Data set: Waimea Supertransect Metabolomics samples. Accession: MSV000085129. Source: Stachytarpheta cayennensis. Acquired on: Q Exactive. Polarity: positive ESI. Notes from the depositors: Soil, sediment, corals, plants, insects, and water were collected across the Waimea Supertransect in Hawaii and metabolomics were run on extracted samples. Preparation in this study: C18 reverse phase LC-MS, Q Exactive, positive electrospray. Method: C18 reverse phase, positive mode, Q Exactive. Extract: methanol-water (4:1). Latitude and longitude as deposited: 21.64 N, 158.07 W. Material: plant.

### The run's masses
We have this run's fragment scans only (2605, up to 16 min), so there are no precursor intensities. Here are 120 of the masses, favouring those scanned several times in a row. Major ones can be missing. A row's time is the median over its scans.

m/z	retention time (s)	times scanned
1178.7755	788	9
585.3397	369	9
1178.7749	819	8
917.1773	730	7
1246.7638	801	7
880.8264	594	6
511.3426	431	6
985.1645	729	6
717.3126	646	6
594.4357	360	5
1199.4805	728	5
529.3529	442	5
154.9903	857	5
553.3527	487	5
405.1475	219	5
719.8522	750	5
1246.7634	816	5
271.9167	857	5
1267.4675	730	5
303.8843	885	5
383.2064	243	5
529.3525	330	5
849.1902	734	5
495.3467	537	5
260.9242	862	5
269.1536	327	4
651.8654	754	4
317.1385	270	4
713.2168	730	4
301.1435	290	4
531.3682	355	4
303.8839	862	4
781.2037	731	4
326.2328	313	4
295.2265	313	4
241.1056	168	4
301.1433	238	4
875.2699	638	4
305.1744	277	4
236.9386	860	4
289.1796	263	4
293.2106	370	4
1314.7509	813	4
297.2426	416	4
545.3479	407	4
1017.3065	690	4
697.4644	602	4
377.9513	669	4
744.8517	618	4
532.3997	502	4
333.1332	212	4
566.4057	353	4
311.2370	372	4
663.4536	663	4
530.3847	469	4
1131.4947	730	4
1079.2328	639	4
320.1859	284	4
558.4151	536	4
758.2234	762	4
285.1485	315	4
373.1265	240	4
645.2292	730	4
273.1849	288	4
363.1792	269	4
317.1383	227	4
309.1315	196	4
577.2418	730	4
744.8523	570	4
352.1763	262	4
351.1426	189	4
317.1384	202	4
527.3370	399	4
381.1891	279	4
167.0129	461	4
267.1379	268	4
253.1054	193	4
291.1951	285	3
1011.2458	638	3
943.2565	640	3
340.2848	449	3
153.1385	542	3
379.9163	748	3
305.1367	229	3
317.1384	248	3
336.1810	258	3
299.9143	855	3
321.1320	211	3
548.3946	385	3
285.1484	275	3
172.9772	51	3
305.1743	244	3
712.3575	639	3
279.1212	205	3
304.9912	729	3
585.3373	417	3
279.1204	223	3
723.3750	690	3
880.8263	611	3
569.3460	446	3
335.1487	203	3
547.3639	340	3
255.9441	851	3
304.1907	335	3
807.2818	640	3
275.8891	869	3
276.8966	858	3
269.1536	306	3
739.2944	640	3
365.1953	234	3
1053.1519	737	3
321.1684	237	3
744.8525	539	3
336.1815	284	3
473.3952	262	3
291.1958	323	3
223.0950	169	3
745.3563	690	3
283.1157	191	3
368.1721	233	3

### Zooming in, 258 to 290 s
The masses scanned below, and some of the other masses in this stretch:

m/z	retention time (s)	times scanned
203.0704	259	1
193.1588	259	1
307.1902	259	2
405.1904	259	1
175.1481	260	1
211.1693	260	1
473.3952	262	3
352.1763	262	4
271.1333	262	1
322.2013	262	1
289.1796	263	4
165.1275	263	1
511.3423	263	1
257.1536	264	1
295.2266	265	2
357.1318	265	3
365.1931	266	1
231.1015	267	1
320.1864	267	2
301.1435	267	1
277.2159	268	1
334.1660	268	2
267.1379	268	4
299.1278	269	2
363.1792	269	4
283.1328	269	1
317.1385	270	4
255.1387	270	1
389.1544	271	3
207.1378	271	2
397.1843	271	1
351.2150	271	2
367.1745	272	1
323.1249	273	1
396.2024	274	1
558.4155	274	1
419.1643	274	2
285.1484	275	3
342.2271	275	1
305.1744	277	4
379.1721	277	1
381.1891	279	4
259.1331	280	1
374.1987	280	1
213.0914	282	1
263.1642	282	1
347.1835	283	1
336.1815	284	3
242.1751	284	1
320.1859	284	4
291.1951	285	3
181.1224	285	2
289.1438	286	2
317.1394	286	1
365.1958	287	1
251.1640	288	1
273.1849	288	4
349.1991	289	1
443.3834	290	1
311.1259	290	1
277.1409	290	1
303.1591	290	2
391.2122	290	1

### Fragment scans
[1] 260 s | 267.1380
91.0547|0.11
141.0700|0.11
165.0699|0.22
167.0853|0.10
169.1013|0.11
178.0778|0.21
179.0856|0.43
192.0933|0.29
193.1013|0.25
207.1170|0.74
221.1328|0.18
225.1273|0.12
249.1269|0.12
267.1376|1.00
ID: The ion is C18H19O2+.
Fragment ions: 267.1376: C18H19O2+ (precursor) | 249.1269: C18H17O+ (loss of H2O) | 225.1273: C16H17O+ (loss of C2H2O) | 221.1328: C17H17+ (loss of CH2O2) | 207.1170: C16H15+ (loss of C2H4O2) | 193.1013: C15H13+ (loss of C3H6O2) | 192.0933: C15H12+• | 179.0856: C14H11+ (loss of C4H8O2) | 178.0778: C14H10+• | 169.1013: C13H13+ (loss of C5H6O2) | 167.0853: C13H11+ | 165.0699: C13H9+ | 141.0700: C11H9+ | 91.0547: C7H7+

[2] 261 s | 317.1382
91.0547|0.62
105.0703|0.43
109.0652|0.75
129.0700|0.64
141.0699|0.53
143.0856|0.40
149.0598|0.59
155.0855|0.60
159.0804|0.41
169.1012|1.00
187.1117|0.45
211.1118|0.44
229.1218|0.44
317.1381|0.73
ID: The ion is C18H21O5+.
Fragment ions: 317.1381: C18H21O5+ (precursor) | 229.1218: C15H17O2+ (loss of C3H4O3) | 211.1118: C15H15O+ | 187.1117: C13H15O+ | 169.1012: C13H13+ | 159.0804: C11H11O+ | 155.0855: C12H11+ | 149.0598: C9H9O2+ | 143.0856: C11H11+ | 141.0699: C11H9+ | 129.0700: C10H9+ | 109.0652: C7H9O+ | 105.0703: C8H9+ | 91.0547: C7H7+

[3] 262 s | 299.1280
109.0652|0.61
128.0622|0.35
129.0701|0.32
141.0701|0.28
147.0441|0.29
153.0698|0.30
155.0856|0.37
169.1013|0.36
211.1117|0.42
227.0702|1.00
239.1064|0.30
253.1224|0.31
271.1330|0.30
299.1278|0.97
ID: The ion is C18H19O4+.
Fragment ions: 299.1278: C18H19O4+ (precursor) | 271.1330: C17H19O3+ (loss of CO) | 253.1224: C17H17O2+ (loss of CH2O2) | 239.1064: C16H15O2+ (loss of C2H4O2) | 227.0702: C14H11O3+ (loss of C4H8O) | 211.1117: C15H15O+ (loss of C3H4O3) | 169.1013: C13H13+ | 155.0856: C12H11+ | 153.0698: C12H9+ | 147.0441: C9H7O2+ | 141.0701: C11H9+ | 129.0701: C10H9+ | 128.0622: C10H8+• | 109.0652: C7H9O+

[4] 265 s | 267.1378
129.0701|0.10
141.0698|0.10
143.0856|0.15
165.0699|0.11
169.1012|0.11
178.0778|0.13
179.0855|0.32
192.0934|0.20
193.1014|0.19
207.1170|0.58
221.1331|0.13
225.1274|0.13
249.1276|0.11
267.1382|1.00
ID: The ion is C18H19O2+.
Fragment ions: 267.1382: C18H19O2+ (precursor) | 249.1276: C18H17O+ (loss of H2O) | 225.1274: C16H17O+ (loss of C2H2O) | 221.1331: C17H17+ (loss of CH2O2) | 207.1170: C16H15+ (loss of C2H4O2) | 193.1014: C15H13+ (loss of C3H6O2) | 192.0934: C15H12+• | 179.0855: C14H11+ (loss of C4H8O2) | 178.0778: C14H10+• | 169.1012: C13H13+ (loss of C5H6O2) | 165.0699: C13H9+ | 143.0856: C11H11+ | 141.0698: C11H9+ | 129.0701: C10H9+

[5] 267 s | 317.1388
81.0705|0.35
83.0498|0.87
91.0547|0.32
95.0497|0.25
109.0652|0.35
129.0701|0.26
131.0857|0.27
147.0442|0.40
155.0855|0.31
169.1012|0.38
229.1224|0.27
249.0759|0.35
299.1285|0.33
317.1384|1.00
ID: The ion is C18H21O5+.
Fragment ions: 317.1384: C18H21O5+ (precursor) | 299.1285: C18H19O4+ (loss of H2O) | 249.0759: C13H13O5+ (loss of C5H8) | 229.1224: C15H17O2+ (loss of C3H4O3) | 169.1012: C13H13+ | 155.0855: C12H11+ | 147.0442: C9H7O2+ | 131.0857: C10H11+ | 129.0701: C10H9+ | 109.0652: C7H9O+ | 95.0497: C6H7O+ | 91.0547: C7H7+ | 83.0498: C5H7O+ | 81.0705: C6H9+

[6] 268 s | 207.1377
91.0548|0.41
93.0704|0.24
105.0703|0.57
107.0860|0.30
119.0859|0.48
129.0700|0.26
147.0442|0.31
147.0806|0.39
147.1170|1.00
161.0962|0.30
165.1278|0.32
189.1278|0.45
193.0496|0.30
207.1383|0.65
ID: The ion is C13H19O2+.
Fragment ions: 207.1383: C13H19O2+ (precursor) | 189.1278: C13H17O+ (loss of H2O) | 165.1278: C11H17O+ (loss of C2H2O) | 161.0962: C11H13O+ (loss of C2H6O) | 147.1170: C11H15+ (loss of C2H4O2) | 147.0806: C10H11O+ (loss of C3H8O) | 129.0700: C10H9+ | 119.0859: C9H11+ (loss of C4H8O2) | 107.0860: C8H11+ | 105.0703: C8H9+ | 93.0704: C7H9+ | 91.0548: C7H7+

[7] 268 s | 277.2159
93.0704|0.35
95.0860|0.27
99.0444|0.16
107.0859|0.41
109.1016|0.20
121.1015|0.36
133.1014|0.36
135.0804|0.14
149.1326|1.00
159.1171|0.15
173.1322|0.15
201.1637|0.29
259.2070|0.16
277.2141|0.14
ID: The ion is C18H29O2+.
Fragment ions: 277.2141: C18H29O2+ (precursor) | 259.2070: C18H27O+ (loss of H2O) | 201.1637: C15H21+ (loss of C3H8O2) | 173.1322: C13H17+ | 159.1171: C12H15+ | 149.1326: C11H17+ | 135.0804: C9H11O+ | 133.1014: C10H13+ | 121.1015: C9H13+ | 109.1016: C8H13+ | 107.0859: C8H11+ | 99.0444: C5H7O2+ | 95.0860: C7H11+ | 93.0704: C7H9+

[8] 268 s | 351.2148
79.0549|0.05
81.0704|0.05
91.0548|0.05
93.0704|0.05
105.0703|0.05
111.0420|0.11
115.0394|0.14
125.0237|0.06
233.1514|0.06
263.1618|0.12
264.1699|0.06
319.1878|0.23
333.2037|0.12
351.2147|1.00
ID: The ion is C18H32NaO5+.
Fragment ions: 351.2147: C18H32NaO5+ (precursor) | 333.2037: C18H30NaO4+ (loss of H2O) | 319.1878: C17H28NaO4+ (loss of CH4O) | 263.1618: C14H24NaO3+ (loss of C4H8O2) | 233.1514: C13H22NaO2+ | 125.0237: C6H5O3+ | 115.0394: C5H7O3+ | 111.0420: C4H8NaO2+ | 105.0703: C8H9+ | 93.0704: C7H9+ | 91.0548: C7H7+ | 81.0704: C6H9+ | 79.0549: C6H7+

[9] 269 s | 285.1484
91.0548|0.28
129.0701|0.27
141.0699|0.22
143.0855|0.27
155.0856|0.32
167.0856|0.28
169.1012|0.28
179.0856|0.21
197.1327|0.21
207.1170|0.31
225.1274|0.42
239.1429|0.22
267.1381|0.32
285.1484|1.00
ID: The ion is C18H21O3+.
Fragment ions: 285.1484: C18H21O3+ (precursor) | 267.1381: C18H19O2+ (loss of H2O) | 239.1429: C17H19O+ (loss of CH2O2) | 225.1274: C16H17O+ (loss of C2H4O2) | 207.1170: C16H15+ (loss of C2H6O3) | 197.1327: C15H17+ (loss of C3H4O3) | 179.0856: C14H11+ | 169.1012: C13H13+ | 167.0856: C13H11+ | 155.0856: C12H11+ | 143.0855: C11H11+ | 141.0699: C11H9+ | 129.0701: C10H9+ | 91.0548: C7H7+

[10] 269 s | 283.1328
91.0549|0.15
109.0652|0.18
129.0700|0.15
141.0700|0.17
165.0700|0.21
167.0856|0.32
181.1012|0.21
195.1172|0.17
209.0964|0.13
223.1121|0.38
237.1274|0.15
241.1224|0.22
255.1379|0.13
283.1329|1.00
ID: The ion is C18H19O3+.
Fragment ions: 283.1329: C18H19O3+ (precursor) | 255.1379: C17H19O2+ (loss of CO) | 241.1224: C16H17O2+ (loss of C2H2O) | 237.1274: C17H17O+ (loss of CH2O2) | 223.1121: C16H15O+ (loss of C2H4O2) | 209.0964: C15H13O+ (loss of C3H6O2) | 195.1172: C15H15+ (loss of C3H4O3) | 181.1012: C14H13+ | 167.0856: C13H11+ | 165.0700: C13H9+ | 141.0700: C11H9+ | 129.0700: C10H9+ | 109.0652: C7H9O+ | 91.0549: C7H7+

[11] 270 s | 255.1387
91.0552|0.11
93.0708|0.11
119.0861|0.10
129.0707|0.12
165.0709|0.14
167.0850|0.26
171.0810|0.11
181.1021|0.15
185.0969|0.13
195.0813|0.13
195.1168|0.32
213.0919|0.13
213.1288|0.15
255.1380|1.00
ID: The ion is C17H19O2+.
Fragment ions: 255.1380: C17H19O2+ (precursor) | 213.1288: C15H17O+ (loss of C2H2O) | 213.0919: C14H13O2+ (loss of C3H6) | 195.1168: C15H15+ (loss of C2H4O2) | 195.0813: C14H11O+ (loss of C3H8O) | 185.0969: C13H13O+ (loss of C4H6O) | 181.1021: C14H13+ (loss of C3H6O2) | 171.0810: C12H11O+ (loss of C5H8O) | 167.0850: C13H11+ (loss of C4H8O2) | 165.0709: C13H9+ (loss of C4H10O2) | 129.0707: C10H9+ | 119.0861: C9H11+ | 93.0708: C7H9+ | 91.0552: C7H7+

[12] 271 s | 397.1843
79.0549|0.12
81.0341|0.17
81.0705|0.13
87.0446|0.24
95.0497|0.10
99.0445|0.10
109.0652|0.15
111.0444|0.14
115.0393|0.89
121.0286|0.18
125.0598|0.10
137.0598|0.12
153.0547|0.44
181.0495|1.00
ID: Likely formula C20H28O8 ([M+H]+, ion C20H29O8+).
Fragment ions: 181.0495: C9H9O4+ | 153.0547: C8H9O3+ | 137.0598: C8H9O2+ | 125.0598: C7H9O2+ | 121.0286: C7H5O2+ | 115.0393: C5H7O3+ | 111.0444: C6H7O2+ | 109.0652: C7H9O+ | 99.0445: C5H7O2+ | 95.0497: C6H7O+ | 87.0446: C4H7O2+ | 81.0705: C6H9+ | 81.0341: C5H5O+ | 79.0549: C6H7+

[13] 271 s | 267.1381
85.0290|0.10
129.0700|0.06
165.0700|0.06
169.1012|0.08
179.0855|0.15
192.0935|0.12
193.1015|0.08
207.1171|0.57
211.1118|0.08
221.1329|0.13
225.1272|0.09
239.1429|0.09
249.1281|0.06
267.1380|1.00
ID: The ion is C18H19O2+.
Fragment ions: 267.1380: C18H19O2+ (precursor) | 249.1281: C18H17O+ (loss of H2O) | 239.1429: C17H19O+ (loss of CO) | 225.1272: C16H17O+ (loss of C2H2O) | 221.1329: C17H17+ (loss of CH2O2) | 211.1118: C15H15O+ (loss of C3H4O) | 207.1171: C16H15+ (loss of C2H4O2) | 193.1015: C15H13+ (loss of C3H6O2) | 192.0935: C15H12+• | 179.0855: C14H11+ (loss of C4H8O2) | 169.1012: C13H13+ (loss of C5H6O2) | 165.0700: C13H9+ | 129.0700: C10H9+ | 85.0290: C4H5O2+

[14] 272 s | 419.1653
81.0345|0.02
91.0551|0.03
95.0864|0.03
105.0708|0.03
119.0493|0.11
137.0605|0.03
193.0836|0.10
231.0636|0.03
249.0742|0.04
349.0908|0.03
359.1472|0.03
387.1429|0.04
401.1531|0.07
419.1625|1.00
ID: Small ions: 137.0605 C8H9O2+, 95.0864 C7H11+, 91.0551 C7H7+.

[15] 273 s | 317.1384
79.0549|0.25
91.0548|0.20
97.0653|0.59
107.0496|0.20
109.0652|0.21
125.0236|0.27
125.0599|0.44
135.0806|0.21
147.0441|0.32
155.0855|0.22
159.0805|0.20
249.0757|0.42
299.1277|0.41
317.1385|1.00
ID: The ion is C18H21O5+.
Fragment ions: 317.1385: C18H21O5+ (precursor) | 299.1277: C18H19O4+ (loss of H2O) | 249.0757: C13H13O5+ (loss of C5H8) | 159.0805: C11H11O+ | 155.0855: C12H11+ | 147.0441: C9H7O2+ | 135.0806: C9H11O+ | 125.0599: C7H9O2+ | 125.0236: C6H5O3+ | 109.0652: C7H9O+ | 107.0496: C7H7O+ | 97.0653: C6H9O+ | 91.0548: C7H7+ | 79.0549: C6H7+

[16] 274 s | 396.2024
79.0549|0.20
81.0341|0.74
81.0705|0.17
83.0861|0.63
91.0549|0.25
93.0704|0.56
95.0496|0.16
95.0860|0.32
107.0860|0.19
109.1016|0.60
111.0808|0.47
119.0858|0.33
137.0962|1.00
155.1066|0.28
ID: Likely formula C20H26O7 ([M+NH4]+, ion C20H30NO7+). This scan alone may not settle the call.
Fragment ions: 155.1066: C9H15O2+ | 137.0962: C9H13O+ | 119.0858: C9H11+ | 111.0808: C7H11O+ | 109.1016: C8H13+ | 107.0860: C8H11+ | 95.0860: C7H11+ | 95.0496: C6H7O+ | 93.0704: C7H9+ | 91.0549: C7H7+ | 83.0861: C6H11+ | 81.0705: C6H9+ | 81.0341: C5H5O+ | 79.0549: C6H7+

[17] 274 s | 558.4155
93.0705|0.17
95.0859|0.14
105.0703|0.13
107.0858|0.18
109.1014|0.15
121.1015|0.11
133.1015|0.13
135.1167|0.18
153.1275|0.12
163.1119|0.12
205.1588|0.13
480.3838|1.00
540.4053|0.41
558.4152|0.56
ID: Likely formula C34H55NO5 ([M+H]+, ion C34H56NO5+).
Fragment ions: 558.4152: C34H56NO5+ (precursor) | 540.4053: C34H54NO4+ (loss of H2O) | 480.3838: C32H50NO2+ (loss of C2H6O3) | 205.1588: C14H21O+ | 163.1119: C11H15O+ | 153.1275: C10H17O+ | 135.1167: C10H15+ | 133.1015: C10H13+ | 121.1015: C9H13+ | 109.1014: C8H13+ | 107.0858: C8H11+ | 105.0703: C8H9+ | 95.0859: C7H11+ | 93.0705: C7H9+

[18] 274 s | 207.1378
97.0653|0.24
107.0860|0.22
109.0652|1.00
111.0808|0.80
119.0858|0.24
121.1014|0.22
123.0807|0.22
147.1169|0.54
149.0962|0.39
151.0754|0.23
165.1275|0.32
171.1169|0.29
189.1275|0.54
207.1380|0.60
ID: The ion is C13H19O2+.
Fragment ions: 207.1380: C13H19O2+ (precursor) | 189.1275: C13H17O+ (loss of H2O) | 171.1169: C13H15+ (loss of 2 H2O) | 165.1275: C11H17O+ (loss of C2H2O) | 151.0754: C9H11O2+ (loss of C4H8) | 149.0962: C10H13O+ (loss of C3H6O) | 147.1169: C11H15+ (loss of C2H4O2) | 123.0807: C8H11O+ (loss of C5H8O) | 121.1014: C9H13+ (loss of C4H6O2) | 119.0858: C9H11+ (loss of C4H8O2) | 111.0808: C7H11O+ (loss of C6H8O) | 109.0652: C7H9O+ (loss of C6H10O) | 107.0860: C8H11+ | 97.0653: C6H9O+
Possible structures for C13H18O2 [M+H]+ (probability): 0.06 4-Oxo-b-ionone, CC(=O)C=CC1=C(C)C(=O)CCC1(C)C | 0.04 CC1=CCC2(O1)C(C)=CC(=O)CC2(C)C | 0.04 3,5,5-trimethyl-4-[(E)-3-oxobut-1-enyl]cyclohex-3-en-1-one, CC(=O)C=CC1=C(C)CC(=O)CC1(C)C | 0.86 other

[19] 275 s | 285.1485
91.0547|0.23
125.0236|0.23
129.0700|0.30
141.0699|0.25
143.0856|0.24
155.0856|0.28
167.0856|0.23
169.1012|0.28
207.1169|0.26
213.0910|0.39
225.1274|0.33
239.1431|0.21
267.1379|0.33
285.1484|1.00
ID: The ion is C18H21O3+.
Fragment ions: 285.1484: C18H21O3+ (precursor) | 267.1379: C18H19O2+ (loss of H2O) | 239.1431: C17H19O+ (loss of CH2O2) | 225.1274: C16H17O+ (loss of C2H4O2) | 213.0910: C14H13O2+ (loss of C4H8O) | 207.1169: C16H15+ (loss of C2H6O3) | 169.1012: C13H13+ | 167.0856: C13H11+ | 155.0856: C12H11+ | 143.0856: C11H11+ | 141.0699: C11H9+ | 129.0700: C10H9+ | 125.0236: C6H5O3+ | 91.0547: C7H7+

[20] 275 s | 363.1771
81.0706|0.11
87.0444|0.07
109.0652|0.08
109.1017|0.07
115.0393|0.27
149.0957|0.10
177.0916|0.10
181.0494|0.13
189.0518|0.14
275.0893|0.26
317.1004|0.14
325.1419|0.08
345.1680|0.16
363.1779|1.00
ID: Likely formula C18H28O6 ([M+Na]+, ion C18H28NaO6+).
Fragment ions: 363.1779: C18H28NaO6+ (precursor) | 345.1680: C18H26NaO5+ (loss of H2O) | 275.0893: C13H16NaO5+ (loss of C5H12O) | 189.0518: C9H10NaO3+ | 181.0494: C9H9O4+ | 177.0916: C11H13O2+ | 149.0957: C10H13O+ | 115.0393: C5H7O3+ | 109.1017: C8H13+ | 109.0652: C7H9O+ | 87.0444: C4H7O2+ | 81.0706: C6H9+

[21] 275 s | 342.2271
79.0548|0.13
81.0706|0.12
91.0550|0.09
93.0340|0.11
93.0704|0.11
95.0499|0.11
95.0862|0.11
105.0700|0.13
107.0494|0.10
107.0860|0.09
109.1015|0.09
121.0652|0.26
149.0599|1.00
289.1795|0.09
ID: Likely formula C18H28O5 ([M+NH4]+, ion C18H32NO5+).
Fragment ions: 289.1795: C18H25O3+ (loss of 2 H2O + NH3) | 149.0599: C9H9O2+ | 121.0652: C8H9O+ | 109.1015: C8H13+ | 107.0860: C8H11+ | 107.0494: C7H7O+ | 105.0700: C8H9+ | 95.0862: C7H11+ | 95.0499: C6H7O+ | 93.0704: C7H9+ | 93.0340: C6H5O+ | 91.0550: C7H7+ | 81.0706: C6H9+ | 79.0548: C6H7+

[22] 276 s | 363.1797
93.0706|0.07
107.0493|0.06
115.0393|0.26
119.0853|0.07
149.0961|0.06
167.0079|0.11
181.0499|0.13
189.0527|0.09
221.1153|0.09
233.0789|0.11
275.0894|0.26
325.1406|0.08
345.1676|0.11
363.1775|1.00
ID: Likely formula C18H28O6 ([M+Na]+, ion C18H28NaO6+).
Fragment ions: 363.1775: C18H28NaO6+ (precursor) | 345.1676: C18H26NaO5+ (loss of H2O) | 275.0894: C13H16NaO5+ (loss of C5H12O) | 233.0789: C11H14NaO4+ | 221.1153: C11H18NaO3+ | 189.0527: C9H10NaO3+ | 181.0499: C9H9O4+ | 149.0961: C10H13O+ | 119.0853: C9H11+ | 115.0393: C5H7O3+ | 107.0493: C7H7O+ | 93.0706: C7H9+

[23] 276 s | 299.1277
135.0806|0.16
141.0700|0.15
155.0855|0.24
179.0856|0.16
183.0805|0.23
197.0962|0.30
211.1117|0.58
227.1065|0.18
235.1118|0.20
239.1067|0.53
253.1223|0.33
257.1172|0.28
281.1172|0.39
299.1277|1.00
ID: The ion is C18H19O4+.
Fragment ions: 299.1277: C18H19O4+ (precursor) | 281.1172: C18H17O3+ (loss of H2O) | 257.1172: C16H17O3+ (loss of C2H2O) | 253.1223: C17H17O2+ (loss of CH2O2) | 239.1067: C16H15O2+ (loss of C2H4O2) | 235.1118: C17H15O+ (loss of CH2O2 + H2O) | 227.1065: C15H15O2+ (loss of C3H4O2) | 211.1117: C15H15O+ (loss of C3H4O3) | 197.0962: C14H13O+ | 183.0805: C13H11O+ | 179.0856: C14H11+ | 155.0855: C12H11+ | 141.0700: C11H9+ | 135.0806: C9H11O+

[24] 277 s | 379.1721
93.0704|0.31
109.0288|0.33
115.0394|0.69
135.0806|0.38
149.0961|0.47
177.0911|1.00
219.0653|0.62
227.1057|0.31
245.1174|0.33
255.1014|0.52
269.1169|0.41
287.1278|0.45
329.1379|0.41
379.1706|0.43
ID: Small ions: 135.0806 C9H11O+, 115.0394 C5H7O3+, 109.0288 C6H5O2+, 93.0704 C7H9+. Formula candidates: C18H28NaO7+, score 0.27.

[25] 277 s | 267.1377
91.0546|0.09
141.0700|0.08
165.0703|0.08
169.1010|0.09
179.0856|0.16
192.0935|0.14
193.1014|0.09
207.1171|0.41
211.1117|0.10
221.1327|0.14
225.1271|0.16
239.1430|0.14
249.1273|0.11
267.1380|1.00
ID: The ion is C18H19O2+.
Fragment ions: 267.1380: C18H19O2+ (precursor) | 249.1273: C18H17O+ (loss of H2O) | 239.1430: C17H19O+ (loss of CO) | 225.1271: C16H17O+ (loss of C2H2O) | 221.1327: C17H17+ (loss of CH2O2) | 211.1117: C15H15O+ (loss of C3H4O) | 207.1171: C16H15+ (loss of C2H4O2) | 193.1014: C15H13+ (loss of C3H6O2) | 192.0935: C15H12+• | 179.0856: C14H11+ (loss of C4H8O2) | 169.1010: C13H13+ (loss of C5H6O2) | 165.0703: C13H9+ | 141.0700: C11H9+ | 91.0546: C7H7+

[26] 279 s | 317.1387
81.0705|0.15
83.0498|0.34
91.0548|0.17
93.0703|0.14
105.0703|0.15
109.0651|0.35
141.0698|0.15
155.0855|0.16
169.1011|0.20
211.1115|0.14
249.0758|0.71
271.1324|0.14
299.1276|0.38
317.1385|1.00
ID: The ion is C18H21O5+.
Fragment ions: 317.1385: C18H21O5+ (precursor) | 299.1276: C18H19O4+ (loss of H2O) | 271.1324: C17H19O3+ (loss of CH2O2) | 249.0758: C13H13O5+ (loss of C5H8) | 211.1115: C15H15O+ | 169.1011: C13H13+ | 155.0855: C12H11+ | 141.0698: C11H9+ | 109.0651: C7H9O+ | 105.0703: C8H9+ | 93.0703: C7H9+ | 91.0548: C7H7+ | 83.0498: C5H7O+ | 81.0705: C6H9+

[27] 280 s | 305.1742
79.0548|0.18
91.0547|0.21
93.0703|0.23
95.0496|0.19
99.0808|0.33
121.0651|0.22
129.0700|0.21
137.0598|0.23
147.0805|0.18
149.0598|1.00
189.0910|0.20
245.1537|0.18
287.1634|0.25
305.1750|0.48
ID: The ion is C18H25O4+.
Fragment ions: 305.1750: C18H25O4+ (precursor) | 245.1537: C16H21O2+ (loss of C2H4O2) | 189.0910: C12H13O2+ | 149.0598: C9H9O2+ | 147.0805: C10H11O+ | 137.0598: C8H9O2+ | 129.0700: C10H9+ | 121.0651: C8H9O+ | 99.0808: C6H11O+ | 95.0496: C6H7O+ | 93.0703: C7H9+ | 91.0547: C7H7+ | 79.0548: C6H7+

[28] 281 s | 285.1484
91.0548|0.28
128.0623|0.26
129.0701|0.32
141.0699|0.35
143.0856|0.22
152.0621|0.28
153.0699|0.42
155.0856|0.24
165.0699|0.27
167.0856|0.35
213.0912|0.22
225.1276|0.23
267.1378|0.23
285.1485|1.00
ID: The ion is C18H21O3+.
Fragment ions: 285.1485: C18H21O3+ (precursor) | 267.1378: C18H19O2+ (loss of H2O) | 225.1276: C16H17O+ (loss of C2H4O2) | 213.0912: C14H13O2+ (loss of C4H8O) | 167.0856: C13H11+ | 165.0699: C13H9+ | 155.0856: C12H11+ | 153.0699: C12H9+ | 152.0621: C12H8+• | 143.0856: C11H11+ | 141.0699: C11H9+ | 129.0701: C10H9+ | 128.0623: C10H8+• | 91.0548: C7H7+

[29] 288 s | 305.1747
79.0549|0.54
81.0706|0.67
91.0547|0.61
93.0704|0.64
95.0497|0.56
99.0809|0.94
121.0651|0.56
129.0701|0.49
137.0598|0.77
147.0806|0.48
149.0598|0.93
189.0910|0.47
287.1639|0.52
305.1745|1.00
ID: The ion is C18H25O4+.
Fragment ions: 305.1745: C18H25O4+ (precursor) | 287.1639: C18H23O3+ (loss of H2O) | 189.0910: C12H13O2+ | 149.0598: C9H9O2+ | 147.0806: C10H11O+ | 137.0598: C8H9O2+ | 129.0701: C10H9+ | 121.0651: C8H9O+ | 99.0809: C6H11O+ | 95.0497: C6H7O+ | 93.0704: C7H9+ | 91.0547: C7H7+ | 81.0706: C6H9+ | 79.0549: C6H7+

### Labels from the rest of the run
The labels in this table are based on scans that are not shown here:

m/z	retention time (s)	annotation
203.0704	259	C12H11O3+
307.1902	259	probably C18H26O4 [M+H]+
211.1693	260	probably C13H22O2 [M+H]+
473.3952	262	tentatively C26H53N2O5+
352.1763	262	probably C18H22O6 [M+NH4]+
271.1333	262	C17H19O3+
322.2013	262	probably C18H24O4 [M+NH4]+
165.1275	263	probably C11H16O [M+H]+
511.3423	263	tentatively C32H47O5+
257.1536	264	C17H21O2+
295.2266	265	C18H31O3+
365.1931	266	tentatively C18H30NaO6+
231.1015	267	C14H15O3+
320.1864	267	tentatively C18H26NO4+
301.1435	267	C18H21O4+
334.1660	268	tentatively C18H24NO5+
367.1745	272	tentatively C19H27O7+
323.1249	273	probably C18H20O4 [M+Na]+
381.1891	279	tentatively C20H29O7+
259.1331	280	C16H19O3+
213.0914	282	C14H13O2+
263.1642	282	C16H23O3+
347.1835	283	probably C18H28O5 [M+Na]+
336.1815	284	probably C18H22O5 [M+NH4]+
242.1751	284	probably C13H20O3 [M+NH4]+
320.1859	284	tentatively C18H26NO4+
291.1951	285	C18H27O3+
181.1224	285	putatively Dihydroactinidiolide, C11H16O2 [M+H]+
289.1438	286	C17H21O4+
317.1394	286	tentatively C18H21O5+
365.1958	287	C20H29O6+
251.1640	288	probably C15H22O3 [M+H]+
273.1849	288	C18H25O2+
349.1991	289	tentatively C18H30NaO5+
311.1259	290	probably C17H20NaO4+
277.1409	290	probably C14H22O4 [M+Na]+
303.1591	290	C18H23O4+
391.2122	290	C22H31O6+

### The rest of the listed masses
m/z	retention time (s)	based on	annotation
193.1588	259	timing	probably [M+H-H2O]+ of the molecule that gives 211.1693 (C13H22O2)
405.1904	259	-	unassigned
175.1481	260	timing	probably [M+H-2H2O]+ of the molecule that gives 211.1693 (C13H22O2)
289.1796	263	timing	probably [M+H-H2O]+ of the molecule that gives 307.1902 (C18H26O4)
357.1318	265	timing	probably [M+Na]+ of the molecule that gives 352.1763 (C18H22O6)
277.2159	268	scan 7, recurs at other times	C18H29O2+ (perhaps background, or a peak's tail)
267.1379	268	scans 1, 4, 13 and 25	C18H19O2+
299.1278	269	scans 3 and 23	C18H19O4+
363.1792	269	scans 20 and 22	probably C18H28O6 [M+Na]+
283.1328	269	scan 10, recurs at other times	C18H19O3+ (perhaps background, or a peak's tail)
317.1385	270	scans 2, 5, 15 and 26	C18H21O5+
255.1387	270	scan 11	C17H19O2+
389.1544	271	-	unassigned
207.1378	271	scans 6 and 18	C13H19O2+
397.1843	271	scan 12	probably C20H28O8 [M+H]+
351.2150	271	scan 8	C18H32NaO5+
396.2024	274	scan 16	probably C20H26O7 [M+NH4]+
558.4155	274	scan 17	probably C34H55NO5 [M+H]+
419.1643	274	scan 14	unassigned
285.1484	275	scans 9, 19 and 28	C18H21O3+
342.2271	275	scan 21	probably C18H28O5 [M+NH4]+
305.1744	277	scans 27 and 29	C18H25O4+
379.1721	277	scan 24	unassigned
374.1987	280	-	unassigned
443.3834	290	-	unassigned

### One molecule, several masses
- At 259 s, 2 masses probably come from one molecule, C18H26O4: 307.1902 [M+H]+ and 289.1796 [M+H-H2O]+.
- At 260 s, 3 masses probably come from one molecule, C13H22O2: 211.1693 [M+H]+, 193.1588 [M+H-H2O]+ and 175.1481 [M+H-2H2O]+.
- At 262 s, 2 masses probably come from one molecule, C18H22O6: 352.1763 [M+NH4]+ and 357.1318 [M+Na]+.